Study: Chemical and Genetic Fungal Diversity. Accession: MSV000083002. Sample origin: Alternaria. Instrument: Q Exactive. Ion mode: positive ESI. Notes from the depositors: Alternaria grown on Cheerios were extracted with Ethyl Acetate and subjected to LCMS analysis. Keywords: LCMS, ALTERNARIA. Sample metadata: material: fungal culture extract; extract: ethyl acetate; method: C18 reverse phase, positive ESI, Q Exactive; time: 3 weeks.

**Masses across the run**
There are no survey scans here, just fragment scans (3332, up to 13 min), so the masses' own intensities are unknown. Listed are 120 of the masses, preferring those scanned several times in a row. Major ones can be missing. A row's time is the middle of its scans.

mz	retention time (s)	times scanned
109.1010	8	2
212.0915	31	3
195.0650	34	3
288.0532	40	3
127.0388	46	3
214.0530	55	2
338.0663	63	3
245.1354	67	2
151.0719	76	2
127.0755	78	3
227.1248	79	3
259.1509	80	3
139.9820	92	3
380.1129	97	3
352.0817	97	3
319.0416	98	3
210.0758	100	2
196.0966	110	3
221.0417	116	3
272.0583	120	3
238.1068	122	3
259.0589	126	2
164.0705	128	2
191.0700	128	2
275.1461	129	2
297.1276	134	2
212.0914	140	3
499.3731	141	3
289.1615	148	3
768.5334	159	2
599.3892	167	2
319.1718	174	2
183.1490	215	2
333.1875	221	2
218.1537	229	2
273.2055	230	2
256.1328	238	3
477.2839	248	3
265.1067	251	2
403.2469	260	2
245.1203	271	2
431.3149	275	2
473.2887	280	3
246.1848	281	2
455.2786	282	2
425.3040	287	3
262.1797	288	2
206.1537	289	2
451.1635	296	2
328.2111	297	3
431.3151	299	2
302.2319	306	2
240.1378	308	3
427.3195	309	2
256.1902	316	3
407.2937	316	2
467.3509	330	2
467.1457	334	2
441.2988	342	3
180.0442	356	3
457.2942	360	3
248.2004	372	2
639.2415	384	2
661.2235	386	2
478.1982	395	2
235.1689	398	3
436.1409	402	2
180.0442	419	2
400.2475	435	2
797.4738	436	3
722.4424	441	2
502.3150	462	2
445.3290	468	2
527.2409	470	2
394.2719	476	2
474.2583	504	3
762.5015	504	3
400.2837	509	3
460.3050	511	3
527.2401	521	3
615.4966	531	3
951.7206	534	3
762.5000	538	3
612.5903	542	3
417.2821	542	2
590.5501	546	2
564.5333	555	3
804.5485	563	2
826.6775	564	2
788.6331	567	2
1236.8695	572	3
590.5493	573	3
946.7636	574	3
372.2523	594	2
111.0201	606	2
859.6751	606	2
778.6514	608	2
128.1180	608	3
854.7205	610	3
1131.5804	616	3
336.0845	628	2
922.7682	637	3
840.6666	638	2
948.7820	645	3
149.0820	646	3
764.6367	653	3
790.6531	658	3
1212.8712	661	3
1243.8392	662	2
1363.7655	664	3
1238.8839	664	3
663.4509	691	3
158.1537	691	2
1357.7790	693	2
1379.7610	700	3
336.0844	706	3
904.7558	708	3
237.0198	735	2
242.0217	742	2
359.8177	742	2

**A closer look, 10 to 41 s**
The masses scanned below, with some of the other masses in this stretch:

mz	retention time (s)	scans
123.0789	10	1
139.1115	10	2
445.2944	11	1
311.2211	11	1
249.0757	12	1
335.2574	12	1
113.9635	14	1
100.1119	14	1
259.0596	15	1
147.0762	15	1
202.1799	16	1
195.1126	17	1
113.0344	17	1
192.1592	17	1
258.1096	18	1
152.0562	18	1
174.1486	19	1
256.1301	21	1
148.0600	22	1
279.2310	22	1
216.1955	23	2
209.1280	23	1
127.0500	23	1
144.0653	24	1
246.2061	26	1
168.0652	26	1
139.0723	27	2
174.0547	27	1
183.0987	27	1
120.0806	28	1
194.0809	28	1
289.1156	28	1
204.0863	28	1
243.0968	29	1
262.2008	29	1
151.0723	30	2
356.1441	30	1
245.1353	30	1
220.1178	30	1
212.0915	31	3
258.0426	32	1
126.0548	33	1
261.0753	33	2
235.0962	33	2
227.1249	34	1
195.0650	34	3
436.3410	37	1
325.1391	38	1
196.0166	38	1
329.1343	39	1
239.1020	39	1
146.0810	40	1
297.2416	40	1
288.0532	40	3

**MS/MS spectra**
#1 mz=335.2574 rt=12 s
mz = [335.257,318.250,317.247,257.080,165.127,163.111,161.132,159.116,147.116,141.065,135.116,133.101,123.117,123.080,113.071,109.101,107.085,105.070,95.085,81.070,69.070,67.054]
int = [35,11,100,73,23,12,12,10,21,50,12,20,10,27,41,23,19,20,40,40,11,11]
Likely formula C21H34O3 ([M+H]+, ion C21H35O3+).
Fragment ions:
67.054 C5H7+
69.070 C5H9+
81.070 C6H9+
95.085 C7H11+
105.070 C8H9+
107.085 C8H11+
109.101 C8H13+
123.080 C8H11O+
123.117 C9H15+
133.101 C10H13+
135.116 C10H15+
147.116 C11H15+ (C10H20O3 lost)
159.116 C12H15+ (C9H20O3 lost)
161.132 C12H17+ (C9H18O3 lost)
163.111 C11H15O+ (C10H20O2 lost)
165.127 C11H17O+ (C10H18O2 lost)
317.247 C21H33O2+ (H2O lost)
335.257 C21H35O3+ precursor

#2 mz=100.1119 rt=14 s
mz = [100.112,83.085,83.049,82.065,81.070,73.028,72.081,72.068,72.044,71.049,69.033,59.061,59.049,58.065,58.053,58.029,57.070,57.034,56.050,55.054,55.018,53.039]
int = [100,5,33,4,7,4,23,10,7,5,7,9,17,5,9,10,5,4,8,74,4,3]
Likely formula C6H13N ([M+H]+, ion C6H14N+).
Fragment ions:
53.039 C4H5+
55.054 C4H7+ (C2H7N lost)
56.050 C3H6N+ (C3H8 lost)
57.070 C4H9+ (C2H5N lost)
58.065 C3H8N+ (C3H6 lost)
72.081 C4H10N+ (C2H4 lost)
83.085 C6H11+ (NH3 lost)
100.112 C6H14N+ precursor

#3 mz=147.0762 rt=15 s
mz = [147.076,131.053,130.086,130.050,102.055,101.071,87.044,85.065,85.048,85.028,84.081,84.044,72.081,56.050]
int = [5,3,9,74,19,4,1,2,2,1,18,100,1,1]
Level 2: Glutamine | C5H10N2O3 | [M+H]+ | N=C(O)CCC(N)C(=O)O A positional isomer or stereoisomer could give the same spectrum. Belongs to Organic acids and derivatives > Carboxylic acids and derivatives.
Fragment ions:
56.050 C3H6N+ (C2H5NO3 lost)
84.044 C4H6NO+ (CH5NO2 lost)
85.028 C4H5O2+ (CH6N2O lost)
101.071 C4H9N2O+ (CH2O2 lost)
102.055 C4H8NO2+ (CH3NO lost)
130.050 C5H8NO3+ (NH3 lost)
147.076 C5H11N2O3+ precursor

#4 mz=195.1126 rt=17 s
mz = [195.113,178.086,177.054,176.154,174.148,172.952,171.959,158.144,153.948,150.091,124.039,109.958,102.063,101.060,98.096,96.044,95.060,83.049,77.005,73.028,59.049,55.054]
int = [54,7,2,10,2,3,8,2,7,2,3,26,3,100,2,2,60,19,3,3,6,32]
Ion formula C10H15N2O2+; adduct and structure open.
Fragment ions:
55.054 C4H7+ (C6H8N2O2 lost)
59.049 C3H7O+ (C7H8N2O lost)
83.049 C5H7O+ (C5H8N2O lost)
95.060 C5H7N2+ (C5H8O2 lost)
101.060 C5H9O2+ (C5H6N2 lost)
178.086 C10H12NO2+ (NH3 lost)
195.113 C10H15N2O2+ precursor

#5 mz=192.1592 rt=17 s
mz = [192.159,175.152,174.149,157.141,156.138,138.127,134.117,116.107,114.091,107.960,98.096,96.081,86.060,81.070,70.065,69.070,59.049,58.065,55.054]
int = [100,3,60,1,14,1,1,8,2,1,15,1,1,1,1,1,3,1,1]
[M+H]+, C9H21NO3, C(C)(O)CN(CC(C)O)CC(C)O, Triisopropanolamine [level 2].
Fragment ions:
59.049 C3H7O+ (C6H15NO2 lost)
81.070 C6H9+
96.081 C6H10N+
98.096 C6H12N+
114.091 C6H12NO+
116.107 C6H14NO+ (C3H8O2 lost)
138.127 C9H16N+ (3 H2O lost)
156.138 C9H18NO+ (2 H2O lost)
174.149 C9H20NO2+ (H2O lost)
192.159 C9H22NO3+ precursor

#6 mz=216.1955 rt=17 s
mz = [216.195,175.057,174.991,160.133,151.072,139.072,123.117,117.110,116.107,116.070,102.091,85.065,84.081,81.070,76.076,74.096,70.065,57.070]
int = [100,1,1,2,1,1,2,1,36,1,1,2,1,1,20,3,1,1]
Likely formula C12H25NO2 ([M+H]+, ion C12H26NO2+).
Fragment ions:
74.096 C4H12N+ (C8H14O2 lost)
76.076 C3H10NO+ (C9H16O lost)
85.065 C5H9O+ (C7H17NO lost)
116.107 C6H14NO+ (C6H12O lost)
123.117 C9H15+
160.133 C8H18NO2+ (C4H8 lost)
216.195 C12H26NO2+ precursor

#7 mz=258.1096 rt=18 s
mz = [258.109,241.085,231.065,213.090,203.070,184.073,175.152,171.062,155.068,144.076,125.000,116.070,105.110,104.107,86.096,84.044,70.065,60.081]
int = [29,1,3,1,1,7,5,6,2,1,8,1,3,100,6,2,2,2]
[M]+ of Glycero-3-phosphocholine (C8H21NO6P); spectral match. C[N+](C)(C)CCOP(=O)(O)OCC(O)CO A positional isomer or stereoisomer could give the same spectrum. Compound class: Lipids and lipid-like molecules > Glycerophospholipids.
Fragment ions:
60.081 C3H10N+ (C5H11O6P lost)
86.096 C5H12N+ (C3H9O6P lost)
104.107 C5H14NO+ (C3H7O5P lost)
125.000 C2H6O4P+ (C6H15NO2 lost)
184.073 C5H15NO4P+ (C3H6O2 lost)
258.109 C8H21NO6P+ precursor

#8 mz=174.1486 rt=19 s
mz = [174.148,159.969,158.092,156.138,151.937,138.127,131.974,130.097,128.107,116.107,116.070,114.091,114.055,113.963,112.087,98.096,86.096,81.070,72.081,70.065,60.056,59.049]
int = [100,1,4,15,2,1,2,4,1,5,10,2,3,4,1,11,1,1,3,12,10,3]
Ion formula C9H20NO2+; adduct and structure open.
Fragment ions:
59.049 C3H7O+ (C6H13NO lost)
70.065 C4H8N+ (C5H12O2 lost)
72.081 C4H10N+ (C5H10O2 lost)
81.070 C6H9+
86.096 C5H12N+ (C4H8O2 lost)
98.096 C6H12N+ (C3H8O2 lost)
114.091 C6H12NO+ (C3H8O lost)
116.070 C5H10NO2+ (C4H10 lost)
116.107 C6H14NO+ (C3H6O lost)
128.107 C7H14NO+ (C2H6O lost)
138.127 C9H16N+ (2 H2O lost)
156.138 C9H18NO+ (H2O lost)
174.148 C9H20NO2+ precursor

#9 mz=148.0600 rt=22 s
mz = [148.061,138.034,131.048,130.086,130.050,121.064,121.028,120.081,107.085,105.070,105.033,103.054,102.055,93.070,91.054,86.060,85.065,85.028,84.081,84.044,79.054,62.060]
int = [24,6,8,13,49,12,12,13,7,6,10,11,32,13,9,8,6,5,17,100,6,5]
Tentatively glutamic acid, NC(CCC(=O)O)C(=O)O (C5H9NO4, [M+H]+). Class: Carboxylic acids and derivatives.
Possible structures for C5H9NO4 [M+H]+ (probability):
glutamic acid, NC(CCC(=O)O)C(=O)O: 0.56
not listed: 0.44
Fragment ions:
62.060 C2H8NO+ (C3H2O3 lost)
84.044 C4H6NO+ (CH2O2 + H2O lost)
85.028 C4H5O2+ (CH5NO2 lost)
86.060 C4H8NO+ (CH2O3 lost)
102.055 C4H8NO2+ (CH2O2 lost)
130.050 C5H8NO3+ (H2O lost)
148.061 C5H10NO4+ precursor

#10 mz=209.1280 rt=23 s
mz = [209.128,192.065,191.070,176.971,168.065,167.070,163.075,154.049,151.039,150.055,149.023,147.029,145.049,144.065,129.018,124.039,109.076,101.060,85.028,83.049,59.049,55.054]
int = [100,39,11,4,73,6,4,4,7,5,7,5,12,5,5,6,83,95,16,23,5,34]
Ion formula C11H17N2O2+; adduct and structure open.
Fragment ions:
55.054 C4H7+ (C7H10N2O2 lost)
59.049 C3H7O+ (C8H10N2O lost)
83.049 C5H7O+ (C6H10N2O lost)
85.028 C4H5O2+ (C7H12N2 lost)
101.060 C5H9O2+ (C6H8N2 lost)
109.076 C6H9N2+ (C5H8O2 lost)
124.039 C6H6NO2+ (C5H11N lost)
150.055 C8H8NO2+ (C3H9N lost)
163.075 C10H11O2+ (CH6N2 lost)
209.128 C11H17N2O2+ precursor

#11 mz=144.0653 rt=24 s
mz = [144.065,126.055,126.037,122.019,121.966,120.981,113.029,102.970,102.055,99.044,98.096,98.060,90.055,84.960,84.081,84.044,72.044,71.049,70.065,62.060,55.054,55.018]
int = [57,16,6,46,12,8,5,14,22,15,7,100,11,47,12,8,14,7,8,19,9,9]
Ion formula C6H10NO3+; adduct and structure open.
Fragment ions:
55.018 C3H3O+ (C3H7NO2 lost)
55.054 C4H7+ (C2H3NO3 lost)
62.060 C2H8NO+ (C4H2O2 lost)
70.065 C4H8N+ (C2H2O3 lost)
71.049 C4H7O+ (C2H3NO2 lost)
72.044 C3H6NO+ (C3H4O2 lost)
84.044 C4H6NO+ (C2H4O2 lost)
90.055 C3H8NO2+ (C3H2O lost)
98.060 C5H8NO+ (CH2O2 lost)
99.044 C5H7O2+ (CH3NO lost)
102.055 C4H8NO2+ (C2H2O lost)
126.055 C6H8NO2+ (H2O lost)
144.065 C6H10NO3+ precursor

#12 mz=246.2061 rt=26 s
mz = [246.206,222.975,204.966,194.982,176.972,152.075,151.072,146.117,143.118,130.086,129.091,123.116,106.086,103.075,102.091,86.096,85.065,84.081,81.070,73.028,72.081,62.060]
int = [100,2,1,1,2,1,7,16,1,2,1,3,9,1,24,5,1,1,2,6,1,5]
Ion formula C13H28NO3+; adduct and structure open.
Fragment ions:
62.060 C2H8NO+ (C11H20O2 lost)
72.081 C4H10N+ (C9H18O3 lost)
73.028 C3H5O2+ (C10H23NO lost)
81.070 C6H9+
84.081 C5H10N+ (C8H18O3 lost)
85.065 C5H9O+ (C8H19NO2 lost)
86.096 C5H12N+ (C8H16O3 lost)
102.091 C5H12NO+ (C8H16O2 lost)
103.075 C5H11O2+ (C8H17NO lost)
106.086 C4H12NO2+ (C9H16O lost)
123.116 C9H15+
129.091 C7H13O2+ (C6H15NO lost)
130.086 C6H12NO2+ (C7H16O lost)
146.117 C7H16NO2+ (C6H12O lost)
246.206 C13H28NO3+ precursor

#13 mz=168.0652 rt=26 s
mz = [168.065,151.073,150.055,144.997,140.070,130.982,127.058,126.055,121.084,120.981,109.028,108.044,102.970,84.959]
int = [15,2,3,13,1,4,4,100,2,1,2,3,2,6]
Ion formula C8H10NO3+; adduct and structure open. May be an in-source fragment.
Fragment ions:
126.055 C6H8NO2+ (C2H2O lost)
168.065 C8H10NO3+ precursor

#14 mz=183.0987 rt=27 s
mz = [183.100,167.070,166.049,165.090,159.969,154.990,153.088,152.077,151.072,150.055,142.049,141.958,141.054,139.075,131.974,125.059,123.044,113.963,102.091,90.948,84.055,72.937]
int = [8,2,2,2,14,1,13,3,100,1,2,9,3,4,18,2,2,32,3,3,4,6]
Ion formula C6H11N6O+; adduct and structure open. May be an in-source fragment.

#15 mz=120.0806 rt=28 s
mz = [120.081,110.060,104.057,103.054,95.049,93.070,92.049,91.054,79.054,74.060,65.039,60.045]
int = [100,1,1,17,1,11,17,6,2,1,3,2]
Ion formula C8H10N+; adduct and structure open.
Fragment ions:
65.039 C5H5+ (C3H5N lost)
79.054 C6H7+ (C2H3N lost)
91.054 C7H7+ (CH3N lost)
92.049 C6H6N+ (C2H4 lost)
93.070 C7H9+ (HCN lost)
103.054 C8H7+ (NH3 lost)
120.081 C8H10N+ precursor

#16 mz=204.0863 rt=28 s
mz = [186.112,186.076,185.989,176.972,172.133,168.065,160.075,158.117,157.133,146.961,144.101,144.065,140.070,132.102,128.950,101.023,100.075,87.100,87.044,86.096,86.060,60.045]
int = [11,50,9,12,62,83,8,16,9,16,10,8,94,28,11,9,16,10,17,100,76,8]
Likely formula C8H13NO5 ([M+H]+, ion C8H14NO5+). Class: Carboxylic acids and derivatives.
Possible structures for C8H13NO5 [M+H]+ (probability):
4-(3-carboxypropylamino)-4-oxobutanoic acid, O=C(O)CCCNC(=O)CCC(=O)O (in silico): 0.18
not listed: 0.82
Fragment ions:
60.045 C2H6NO+ (C6H8O4 lost)
86.060 C4H8NO+ (C4H6O4 lost)
86.096 C5H12N+ (C3H2O5 lost)
87.044 C4H7O2+ (C4H7NO3 lost)
100.075 C5H10NO+ (C3H4O4 lost)
101.023 C4H5O3+ (C4H9NO2 lost)
132.102 C6H14NO2+ (C2O3 lost)
140.070 C7H10NO2+ (CH2O2 + H2O lost)
144.065 C6H10NO3+ (C2H4O2 lost)
168.065 C8H10NO3+ (2 H2O lost)
186.076 C8H12NO4+ (H2O lost)

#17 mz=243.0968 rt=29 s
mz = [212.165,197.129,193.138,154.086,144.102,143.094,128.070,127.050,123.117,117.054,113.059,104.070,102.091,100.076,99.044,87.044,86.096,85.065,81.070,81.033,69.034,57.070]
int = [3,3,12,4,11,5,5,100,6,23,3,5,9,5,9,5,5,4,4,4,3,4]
Likely formula C10H14N2O5 ([M+H]+, ion C10H15N2O5+).
Possible structures for C10H14N2O5 [M+H]+ (probability):
Thymidine, Cc1cn(C2CC(O)C(CO)O2)c(=O)[nH]c1=O: 0.14
not listed: 0.86
Fragment ions:
57.070 C4H9+ (C6H6N2O5 lost)
81.033 C5H5O+ (C5H10N2O4 lost)
86.096 C5H12N+ (C5H3NO5 lost)
87.044 C4H7O2+ (C6H8N2O3 lost)
99.044 C5H7O2+ (C5H8N2O3 lost)
100.076 C5H10NO+ (C5H5NO4 lost)
102.091 C5H12NO+ (C5H3NO4 lost)
104.070 C4H10NO2+ (C6H5NO3 lost)
117.054 C5H9O3+ (C5H6N2O2 lost)
123.117 C9H15+ (CN2O5 lost)
127.050 C5H7N2O2+ (C5H8O3 lost)
128.070 C6H10NO2+ (C4H5NO3 lost)
144.102 C7H14NO2+ (C3HNO3 lost)
154.086 C8H12NO2+ (C2H3NO3 lost)

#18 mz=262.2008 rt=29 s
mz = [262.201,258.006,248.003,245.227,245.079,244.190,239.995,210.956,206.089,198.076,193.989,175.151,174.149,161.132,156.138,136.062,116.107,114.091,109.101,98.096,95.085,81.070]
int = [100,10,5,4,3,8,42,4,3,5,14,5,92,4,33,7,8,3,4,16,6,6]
Ion formula C13H28NO4+; adduct and structure open.
Fragment ions:
81.070 C6H9+
95.085 C7H11+
98.096 C6H12N+ (C7H16O4 lost)
109.101 C8H13+
116.107 C6H14NO+ (C7H14O3 lost)
156.138 C9H18NO+ (C4H10O3 lost)
161.132 C12H17+
174.149 C9H20NO2+ (C4H8O2 lost)
244.190 C13H26NO3+ (H2O lost)
262.201 C13H28NO4+ precursor

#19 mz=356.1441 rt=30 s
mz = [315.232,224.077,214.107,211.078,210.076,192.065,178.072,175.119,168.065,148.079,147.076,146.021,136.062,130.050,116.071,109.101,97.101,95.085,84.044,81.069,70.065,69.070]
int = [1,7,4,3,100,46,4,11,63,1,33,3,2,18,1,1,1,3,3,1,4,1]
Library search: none. Candidate ion formulas, none certain: C15H22N3O7+ 0.47. Small ions: 168.065 C8H10NO3+, 147.076 C5H11N2O3+, 130.050 C5H8NO3+.

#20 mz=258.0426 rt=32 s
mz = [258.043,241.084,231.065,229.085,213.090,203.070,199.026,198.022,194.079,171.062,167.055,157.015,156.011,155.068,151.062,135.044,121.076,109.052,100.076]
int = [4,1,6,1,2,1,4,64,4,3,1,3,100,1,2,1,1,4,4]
Likely formula C10H11NO5S ([M+H]+, ion C10H12NO5S+). Class: Benzene and substituted derivatives.
Fragment ions:
156.011 C6H6NO2S+ (C4H6O3 lost)
198.022 C8H8NO3S+ (C2H4O2 lost)
258.043 C10H12NO5S+ precursor

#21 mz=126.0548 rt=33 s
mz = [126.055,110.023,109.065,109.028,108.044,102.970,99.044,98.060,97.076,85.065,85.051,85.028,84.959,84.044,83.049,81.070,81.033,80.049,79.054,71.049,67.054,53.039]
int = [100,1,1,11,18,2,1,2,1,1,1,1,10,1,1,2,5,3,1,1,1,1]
Likely formula C6H7NO2 ([M+H]+, ion C6H8NO2+). Class: Phenols.
Possible structures for C6H7NO2 [M+H]+ (probability):
4-aminobenzene-1,3-diol, Nc1ccc(O)cc1O: 0.14
4-Aminocatechol, Nc1ccc(O)c(O)c1: 0.12
3-aminobenzene-1,2-diol, Nc1cccc(O)c1O: 0.07
2-aminobenzene-1,3-diol, Nc1c(O)cccc1O: 0.05
aminohydroquinone, Nc1cc(O)ccc1O: 0.04
not listed: 0.58
Fragment ions:
53.039 C4H5+ (C2H3NO2 lost)
67.054 C5H7+ (CHNO2 lost)
71.049 C4H7O+ (C2HNO lost)
80.049 C5H6N+ (CH2O2 lost)
81.033 C5H5O+ (CH3NO lost)
83.049 C5H7O+ (HNCO lost)
84.044 C4H6NO+ (C2H2O lost)
85.028 C4H5O2+ (C2H3N lost)
98.060 C5H8NO+ (CO lost)
99.044 C5H7O2+ (HCN lost)
108.044 C6H6NO+ (H2O lost)
109.028 C6H5O2+ (NH3 lost)
110.023 C5H4NO2+ (CH4 lost)
126.055 C6H8NO2+ precursor

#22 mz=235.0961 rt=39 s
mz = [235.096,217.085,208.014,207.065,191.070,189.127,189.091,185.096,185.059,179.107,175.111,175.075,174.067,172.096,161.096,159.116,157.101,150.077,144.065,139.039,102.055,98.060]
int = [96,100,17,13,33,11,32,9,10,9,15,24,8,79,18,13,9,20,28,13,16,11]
Likely formula C13H14O4 ([M+H]+, ion C13H15O4+).
Fragment ions:
139.039 C7H7O3+ (C6H8O lost)
157.101 C12H13+ (CH2O4 lost)
161.096 C11H13O+ (C2H2O3 lost)
175.075 C11H11O2+ (C2H4O2 lost)
179.107 C11H15O2+ (C2O2 lost)
185.059 C12H9O2+
189.091 C12H13O2+ (CH2O2 lost)
191.070 C11H11O3+ (C2H4O lost)
207.065 C11H11O4+ (C2H4 lost)
217.085 C13H13O3+ (H2O lost)
235.096 C13H15O4+ precursor

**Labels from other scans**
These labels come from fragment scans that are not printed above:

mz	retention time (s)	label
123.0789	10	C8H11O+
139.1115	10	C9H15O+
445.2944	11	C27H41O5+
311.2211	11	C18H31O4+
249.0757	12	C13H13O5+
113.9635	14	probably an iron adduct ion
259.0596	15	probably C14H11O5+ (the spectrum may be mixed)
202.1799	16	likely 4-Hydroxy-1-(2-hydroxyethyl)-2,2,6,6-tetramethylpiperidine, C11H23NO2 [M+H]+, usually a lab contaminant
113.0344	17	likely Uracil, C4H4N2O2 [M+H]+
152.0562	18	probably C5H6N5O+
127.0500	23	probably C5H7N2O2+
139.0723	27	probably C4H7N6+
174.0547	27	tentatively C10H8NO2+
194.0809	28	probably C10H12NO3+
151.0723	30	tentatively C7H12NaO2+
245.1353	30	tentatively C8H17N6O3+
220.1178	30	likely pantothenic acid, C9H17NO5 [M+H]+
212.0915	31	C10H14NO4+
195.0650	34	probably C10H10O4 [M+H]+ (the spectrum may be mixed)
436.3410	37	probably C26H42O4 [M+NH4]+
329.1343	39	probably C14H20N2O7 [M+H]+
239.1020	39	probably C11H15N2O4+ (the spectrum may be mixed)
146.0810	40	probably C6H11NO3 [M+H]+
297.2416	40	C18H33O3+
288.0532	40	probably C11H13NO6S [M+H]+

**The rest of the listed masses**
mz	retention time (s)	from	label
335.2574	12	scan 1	probably C21H34O3 [M+H]+
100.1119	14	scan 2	probably C6H13N [M+H]+
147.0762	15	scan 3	putatively Glutamine, C5H10N2O3 [M+H]+
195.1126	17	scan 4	C10H15N2O2+
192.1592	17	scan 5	putatively Triisopropanolamine, C9H21NO3 [M+H]+, usually a lab contaminant
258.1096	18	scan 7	putatively Glycero-3-phosphocholine, C8H21NO6P [M]+
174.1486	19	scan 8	C9H20NO2+
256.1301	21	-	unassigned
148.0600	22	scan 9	tentatively glutamic acid, C5H9NO4 [M+H]+
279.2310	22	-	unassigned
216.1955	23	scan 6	probably C12H25NO2 [M+H]+
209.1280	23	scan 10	C11H17N2O2+
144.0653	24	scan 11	C6H10NO3+
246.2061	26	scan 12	C13H28NO3+
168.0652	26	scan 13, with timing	probably [M+H-2H2O]+ of the molecule that gives 204.0863 (C8H13NO5)
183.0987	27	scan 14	probably C6H11N6O+
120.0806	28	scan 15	C8H10N+
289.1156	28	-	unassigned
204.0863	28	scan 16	probably C8H13NO5 [M+H]+
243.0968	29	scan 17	probably C10H14N2O5 [M+H]+
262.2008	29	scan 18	C13H28NO4+
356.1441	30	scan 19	unassigned
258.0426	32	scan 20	probably C10H11NO5S [M+H]+
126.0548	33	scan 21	probably C6H7NO2 [M+H]+
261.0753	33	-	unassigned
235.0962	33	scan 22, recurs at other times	probably C13H14O4 [M+H]+ (perhaps background, or a peak's tail)
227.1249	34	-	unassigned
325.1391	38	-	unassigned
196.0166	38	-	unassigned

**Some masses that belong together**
- At 28 s, 2 masses probably come from one molecule, C8H13NO5: 204.0863 [M+H]+ and 168.0652 [M+H-2H2O]+.